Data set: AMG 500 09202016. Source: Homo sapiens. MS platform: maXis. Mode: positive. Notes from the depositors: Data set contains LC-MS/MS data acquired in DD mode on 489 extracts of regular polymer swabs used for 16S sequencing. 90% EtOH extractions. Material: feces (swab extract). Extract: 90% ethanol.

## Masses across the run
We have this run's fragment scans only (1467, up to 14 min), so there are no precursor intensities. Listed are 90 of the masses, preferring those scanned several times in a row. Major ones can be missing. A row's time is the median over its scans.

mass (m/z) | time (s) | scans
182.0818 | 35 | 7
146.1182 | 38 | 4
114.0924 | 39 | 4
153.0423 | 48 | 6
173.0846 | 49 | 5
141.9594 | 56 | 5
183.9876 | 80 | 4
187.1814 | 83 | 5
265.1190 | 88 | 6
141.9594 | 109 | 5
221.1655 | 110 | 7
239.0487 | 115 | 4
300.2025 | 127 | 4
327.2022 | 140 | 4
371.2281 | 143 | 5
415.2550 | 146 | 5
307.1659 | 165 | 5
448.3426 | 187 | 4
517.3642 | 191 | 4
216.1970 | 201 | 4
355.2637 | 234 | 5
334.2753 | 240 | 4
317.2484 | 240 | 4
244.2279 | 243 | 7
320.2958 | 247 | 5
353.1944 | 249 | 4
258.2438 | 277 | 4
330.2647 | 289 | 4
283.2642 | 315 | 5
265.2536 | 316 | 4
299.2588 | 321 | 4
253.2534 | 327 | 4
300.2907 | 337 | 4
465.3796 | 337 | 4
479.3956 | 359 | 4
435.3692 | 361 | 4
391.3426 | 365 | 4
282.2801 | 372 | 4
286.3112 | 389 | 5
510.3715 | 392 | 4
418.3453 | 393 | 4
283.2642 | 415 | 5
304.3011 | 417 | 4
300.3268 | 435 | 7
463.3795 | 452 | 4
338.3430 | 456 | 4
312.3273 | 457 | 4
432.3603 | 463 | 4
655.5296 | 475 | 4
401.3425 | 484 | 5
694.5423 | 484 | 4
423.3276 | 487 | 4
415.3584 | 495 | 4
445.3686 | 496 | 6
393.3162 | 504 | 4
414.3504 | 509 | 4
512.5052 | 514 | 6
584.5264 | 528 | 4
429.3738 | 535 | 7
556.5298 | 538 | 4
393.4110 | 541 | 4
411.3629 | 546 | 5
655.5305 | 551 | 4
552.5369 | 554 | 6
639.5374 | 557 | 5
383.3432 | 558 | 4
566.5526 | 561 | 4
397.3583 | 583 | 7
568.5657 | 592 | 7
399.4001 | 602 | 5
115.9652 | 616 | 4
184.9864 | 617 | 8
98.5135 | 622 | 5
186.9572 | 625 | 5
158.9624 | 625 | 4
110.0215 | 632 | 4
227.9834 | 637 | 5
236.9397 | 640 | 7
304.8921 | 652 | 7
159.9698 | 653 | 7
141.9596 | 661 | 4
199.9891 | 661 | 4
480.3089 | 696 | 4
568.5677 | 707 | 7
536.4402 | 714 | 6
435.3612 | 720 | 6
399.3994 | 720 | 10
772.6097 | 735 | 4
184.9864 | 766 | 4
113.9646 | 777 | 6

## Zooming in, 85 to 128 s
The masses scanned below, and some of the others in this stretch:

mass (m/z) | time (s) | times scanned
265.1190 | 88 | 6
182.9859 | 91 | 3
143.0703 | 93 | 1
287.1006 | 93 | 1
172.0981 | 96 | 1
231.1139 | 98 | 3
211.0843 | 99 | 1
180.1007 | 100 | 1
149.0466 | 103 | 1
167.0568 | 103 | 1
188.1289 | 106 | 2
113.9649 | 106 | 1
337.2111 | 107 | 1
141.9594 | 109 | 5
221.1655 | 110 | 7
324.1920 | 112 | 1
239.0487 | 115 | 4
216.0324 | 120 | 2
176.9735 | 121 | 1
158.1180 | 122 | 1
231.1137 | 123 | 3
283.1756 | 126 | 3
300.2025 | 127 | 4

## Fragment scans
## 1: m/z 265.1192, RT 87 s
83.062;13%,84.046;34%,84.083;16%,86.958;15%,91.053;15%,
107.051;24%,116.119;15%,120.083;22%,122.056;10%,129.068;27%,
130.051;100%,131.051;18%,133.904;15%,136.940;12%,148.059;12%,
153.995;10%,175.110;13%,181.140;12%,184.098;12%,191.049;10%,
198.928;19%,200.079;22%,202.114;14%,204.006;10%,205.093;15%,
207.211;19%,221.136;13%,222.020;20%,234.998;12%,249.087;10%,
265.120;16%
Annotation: [M+H]+ of C13H16N2O4; best candidate, uncertain: Phenylacetylglutamine, NC(=O)CCC(NC(=O)Cc1ccccc1)C(=O)O. Some main peaks are unassigned, so the spectrum may be mixed.

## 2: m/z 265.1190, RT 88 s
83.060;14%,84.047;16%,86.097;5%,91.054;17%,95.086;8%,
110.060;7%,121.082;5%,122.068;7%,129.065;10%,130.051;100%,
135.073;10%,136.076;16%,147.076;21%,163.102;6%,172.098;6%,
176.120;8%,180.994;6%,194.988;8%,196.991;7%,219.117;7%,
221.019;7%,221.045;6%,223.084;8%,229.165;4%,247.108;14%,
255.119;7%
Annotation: [M+H]+ of C13H16N2O4; best candidate, uncertain: Phenylacetylglutamine, NC(=O)CCC(NC(=O)Cc1ccccc1)C(=O)O. Likely class: Carboxylic acids and derivatives. A better scan would help confirm this.
Possible structures for C13H16N2O4 [M+H]+ (probability): Phenylacetylglutamine, NC(=O)CCC(NC(=O)Cc1ccccc1)C(=O)O 0.54; not listed 0.46
Peak formulas, by exact mass: 247.108 = C13H15N2O3+ (loss of H2O); 172.098 = C8H14NO3+ (loss of C5H3NO); 136.076 = C8H10NO+; 130.051 = C5H8NO3+; 110.060 = C6H8NO+; 95.086 = C7H11+; 91.054 = C7H7+; 86.097 = C5H12N+; 83.060 = C4H7N2+

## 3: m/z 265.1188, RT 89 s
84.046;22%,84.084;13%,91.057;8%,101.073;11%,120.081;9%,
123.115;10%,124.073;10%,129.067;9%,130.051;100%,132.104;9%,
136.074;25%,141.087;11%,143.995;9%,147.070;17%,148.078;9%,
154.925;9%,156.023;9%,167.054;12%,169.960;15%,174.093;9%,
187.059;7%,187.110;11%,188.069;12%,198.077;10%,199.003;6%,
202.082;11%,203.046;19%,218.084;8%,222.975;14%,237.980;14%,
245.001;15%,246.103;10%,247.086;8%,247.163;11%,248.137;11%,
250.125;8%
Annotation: [M+H]+ of C13H16N2O4; best candidate, uncertain: Phenylacetylglutamine, NC(=O)CCC(NC(=O)Cc1ccccc1)C(=O)O.

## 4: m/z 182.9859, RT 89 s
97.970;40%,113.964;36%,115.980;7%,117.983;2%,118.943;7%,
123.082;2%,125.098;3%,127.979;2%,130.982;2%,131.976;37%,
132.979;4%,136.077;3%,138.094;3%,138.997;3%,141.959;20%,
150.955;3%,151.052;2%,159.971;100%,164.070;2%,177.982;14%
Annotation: Reads as inorganic or metal-containing ion.

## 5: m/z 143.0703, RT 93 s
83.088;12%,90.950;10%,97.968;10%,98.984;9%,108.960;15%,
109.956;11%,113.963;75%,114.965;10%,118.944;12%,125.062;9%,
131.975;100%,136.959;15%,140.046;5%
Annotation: Best ion formula, uncertain: C7H11O3+. Some main peaks are unassigned, so the spectrum may be mixed.

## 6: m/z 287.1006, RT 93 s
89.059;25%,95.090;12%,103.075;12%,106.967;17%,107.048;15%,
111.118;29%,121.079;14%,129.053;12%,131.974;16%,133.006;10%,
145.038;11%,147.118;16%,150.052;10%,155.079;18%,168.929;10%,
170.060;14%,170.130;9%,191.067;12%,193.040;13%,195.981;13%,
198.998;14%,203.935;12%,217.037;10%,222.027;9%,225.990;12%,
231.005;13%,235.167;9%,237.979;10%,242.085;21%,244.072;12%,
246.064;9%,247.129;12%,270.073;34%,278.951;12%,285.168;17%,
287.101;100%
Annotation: Elutes with scan 1, and the two masses fit one molecule, C13H16N2O4, as [M+H]+ there and [M+Na]+ here. The ion is then C13H16N2NaO4+.

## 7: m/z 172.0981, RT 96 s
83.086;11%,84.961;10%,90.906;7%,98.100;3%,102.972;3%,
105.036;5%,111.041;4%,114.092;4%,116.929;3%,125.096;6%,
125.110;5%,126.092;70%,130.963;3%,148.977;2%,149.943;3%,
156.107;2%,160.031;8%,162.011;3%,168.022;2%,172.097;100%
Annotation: Losses from the precursor: CH2O2 to 126.092. By mass alone: 126.092 C7H12NO+, 83.086 C6H11+. Ranked ion formulas (unconfirmed): C8H14NO3+, score 0.36. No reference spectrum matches.

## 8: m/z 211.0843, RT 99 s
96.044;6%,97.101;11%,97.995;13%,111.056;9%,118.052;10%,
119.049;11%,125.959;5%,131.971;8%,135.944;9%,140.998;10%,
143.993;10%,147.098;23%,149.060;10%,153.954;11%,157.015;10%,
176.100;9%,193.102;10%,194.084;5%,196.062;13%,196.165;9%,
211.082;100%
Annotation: By mass alone: 111.056 C5H7N2O+. No confident formula. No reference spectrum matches.

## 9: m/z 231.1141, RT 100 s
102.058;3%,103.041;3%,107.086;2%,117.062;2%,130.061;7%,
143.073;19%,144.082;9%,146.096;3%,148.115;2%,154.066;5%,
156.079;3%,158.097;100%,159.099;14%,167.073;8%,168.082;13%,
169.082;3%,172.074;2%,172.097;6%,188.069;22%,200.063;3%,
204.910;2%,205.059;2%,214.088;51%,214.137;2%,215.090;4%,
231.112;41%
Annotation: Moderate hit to Tetrahydroharman-3-carboxylic acid, c1ccc2[nH]c3c(c2c1)CC(C(=O)O)NC3C; C13H14N2O2 as [M+H]+. The formula is firmer than the structure. (Harmala alkaloids).
Peak formulas, by exact mass: 231.112 = precursor; 214.088 = C13H12NO2+ (loss of NH3); 168.082 = C12H10N+ (loss of CH5NO2); 158.097 = C11H12N+ (loss of C2H3NO2); 154.066 = C11H8N+ (loss of C2H7NO2); 144.082 = C10H10N+ (loss of C3H5NO2); 143.073 = C10H9N+•

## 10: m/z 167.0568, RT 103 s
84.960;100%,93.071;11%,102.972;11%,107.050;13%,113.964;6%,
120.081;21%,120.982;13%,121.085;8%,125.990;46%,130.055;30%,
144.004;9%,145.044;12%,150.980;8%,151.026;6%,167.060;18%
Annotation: Reads as inorganic or metal-containing ion. A better scan would help confirm this.

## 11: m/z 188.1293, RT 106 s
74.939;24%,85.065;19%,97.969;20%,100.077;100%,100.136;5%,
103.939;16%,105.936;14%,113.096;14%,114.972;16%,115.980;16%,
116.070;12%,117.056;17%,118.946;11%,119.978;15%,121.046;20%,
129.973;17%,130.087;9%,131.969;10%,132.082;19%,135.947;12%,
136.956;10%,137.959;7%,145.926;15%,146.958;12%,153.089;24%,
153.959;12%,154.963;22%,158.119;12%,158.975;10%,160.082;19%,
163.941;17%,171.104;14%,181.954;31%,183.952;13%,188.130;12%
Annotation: The ion is C9H18NO3+. A better scan would help confirm this. Some main peaks are unassigned, so the spectrum may be mixed.

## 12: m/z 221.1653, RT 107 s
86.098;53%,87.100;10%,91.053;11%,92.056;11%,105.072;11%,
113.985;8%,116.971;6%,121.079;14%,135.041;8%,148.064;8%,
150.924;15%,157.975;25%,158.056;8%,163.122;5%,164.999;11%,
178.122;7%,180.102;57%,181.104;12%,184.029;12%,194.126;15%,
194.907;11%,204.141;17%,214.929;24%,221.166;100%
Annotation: Likely formula C13H20N2O ([M+H]+, ion C13H21N2O+). Some main peaks are unassigned, so the spectrum may be mixed.

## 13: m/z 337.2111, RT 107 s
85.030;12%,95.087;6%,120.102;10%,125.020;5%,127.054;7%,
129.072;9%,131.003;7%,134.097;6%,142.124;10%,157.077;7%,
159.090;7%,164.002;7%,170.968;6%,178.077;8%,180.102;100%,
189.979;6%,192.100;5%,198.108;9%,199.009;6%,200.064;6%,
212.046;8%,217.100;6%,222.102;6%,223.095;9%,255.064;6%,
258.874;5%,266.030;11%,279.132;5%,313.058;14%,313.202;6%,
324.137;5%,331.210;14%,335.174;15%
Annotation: By mass alone: 142.124 C8H16NO+, 134.097 C9H12N+, 127.054 C10H7+, 120.102 C5H14NO2+, 95.087 C7H11+. No confident formula. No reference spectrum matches.

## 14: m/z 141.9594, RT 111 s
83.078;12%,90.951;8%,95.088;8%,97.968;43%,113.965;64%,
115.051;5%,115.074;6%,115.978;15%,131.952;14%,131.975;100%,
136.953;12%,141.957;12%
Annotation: Reads as inorganic or metal-containing ion.

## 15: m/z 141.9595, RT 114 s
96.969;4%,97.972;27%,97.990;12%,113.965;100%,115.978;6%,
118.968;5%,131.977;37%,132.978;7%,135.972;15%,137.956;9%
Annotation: Reads as inorganic or metal-containing ion.

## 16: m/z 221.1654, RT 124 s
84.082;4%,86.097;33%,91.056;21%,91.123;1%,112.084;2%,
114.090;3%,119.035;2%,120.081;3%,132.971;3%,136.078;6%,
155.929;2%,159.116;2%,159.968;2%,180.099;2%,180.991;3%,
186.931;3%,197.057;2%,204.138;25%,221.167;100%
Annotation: Best ion formula, uncertain: C13H21N2O+. The call may need more than this one scan.

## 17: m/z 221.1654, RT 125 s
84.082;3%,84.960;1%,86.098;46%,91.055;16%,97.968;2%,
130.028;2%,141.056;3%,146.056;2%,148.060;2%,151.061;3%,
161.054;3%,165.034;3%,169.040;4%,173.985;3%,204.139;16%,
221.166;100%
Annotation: Best ion formula, uncertain: C13H21N2O+. The call may need more than this one scan.

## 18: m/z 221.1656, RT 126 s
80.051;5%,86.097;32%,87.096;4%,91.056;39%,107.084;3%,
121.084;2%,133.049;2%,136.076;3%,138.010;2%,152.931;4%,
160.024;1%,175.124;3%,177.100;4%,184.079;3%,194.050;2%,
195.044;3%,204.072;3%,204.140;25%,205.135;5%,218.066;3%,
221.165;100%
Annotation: Likely formula C13H20N2O ([M+H]+, ion C13H21N2O+). The call may need more than this one scan.
Possible structures for C13H20N2O [M+H]+ (probability): N-(5-aminopentyl)-2-phenylacetamide, NCCCCCNC(=O)Cc1ccccc1 (in silico) 0.09; N-(5-aminopentyl)-4-methylbenzamide, Cc1ccc(C(=O)NCCCCCN)cc1 0.07; not listed 0.84
Peak formulas, by exact mass: 221.165 = precursor; 205.135 = C12H17N2O+ (loss of CH4); 204.140 = C13H18NO+ (loss of NH3); 175.124 = C11H15N2+ (loss of C2H6O); 136.076 = C8H10NO+ (loss of C5H11N); 86.097 = C5H12N+; 80.051 = C5H6N+

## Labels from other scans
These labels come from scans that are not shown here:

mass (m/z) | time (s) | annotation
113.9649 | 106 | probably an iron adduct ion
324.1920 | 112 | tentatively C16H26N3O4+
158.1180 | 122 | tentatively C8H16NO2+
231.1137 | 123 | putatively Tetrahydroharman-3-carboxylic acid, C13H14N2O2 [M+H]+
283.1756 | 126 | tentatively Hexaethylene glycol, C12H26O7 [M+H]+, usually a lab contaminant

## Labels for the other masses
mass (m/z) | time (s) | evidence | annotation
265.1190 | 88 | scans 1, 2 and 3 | tentatively Phenylacetylglutamine, C13H16N2O4 [M+H]+ (the spectrum may be mixed)
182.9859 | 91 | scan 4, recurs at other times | probably an inorganic or metal-containing ion (perhaps background, or a peak's tail)
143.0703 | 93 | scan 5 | tentatively C7H11O3+ (the spectrum may be mixed)
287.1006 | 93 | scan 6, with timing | probably [M+Na]+ of the molecule that gives 265.1190 (tentatively Phenylacetylglutamine)
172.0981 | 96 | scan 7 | unlabelled
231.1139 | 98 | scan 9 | tentatively Tetrahydroharman-3-carboxylic acid or an isomer, C13H14N2O2 [M+H]+
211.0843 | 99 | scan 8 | unlabelled
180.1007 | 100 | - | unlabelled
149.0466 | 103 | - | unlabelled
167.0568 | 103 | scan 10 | probably an inorganic or metal-containing ion
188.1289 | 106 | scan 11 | probably C9H18NO3+ (the spectrum may be mixed)
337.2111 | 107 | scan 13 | unlabelled
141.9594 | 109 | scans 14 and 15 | probably an inorganic or metal-containing ion
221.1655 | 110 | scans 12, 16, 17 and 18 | probably C13H20N2O [M+H]+ (the spectrum may be mixed)
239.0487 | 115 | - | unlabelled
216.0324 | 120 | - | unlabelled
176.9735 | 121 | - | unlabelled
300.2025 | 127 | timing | probably [M+NH4]+ of the molecule that gives 283.1756 (tentatively Hexaethylene glycol), usually a lab contaminant

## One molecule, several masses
- At 88 s, 2 masses probably come from one molecule, tentatively Phenylacetylglutamine (C13H16N2O4): 265.1190 [M+H]+ and 287.1006 [M+Na]+.
- At 126 s, 2 masses probably come from one molecule, tentatively Hexaethylene glycol (C12H26O7), usually a lab contaminant: 283.1756 [M+H]+ and 300.2025 [M+NH4]+.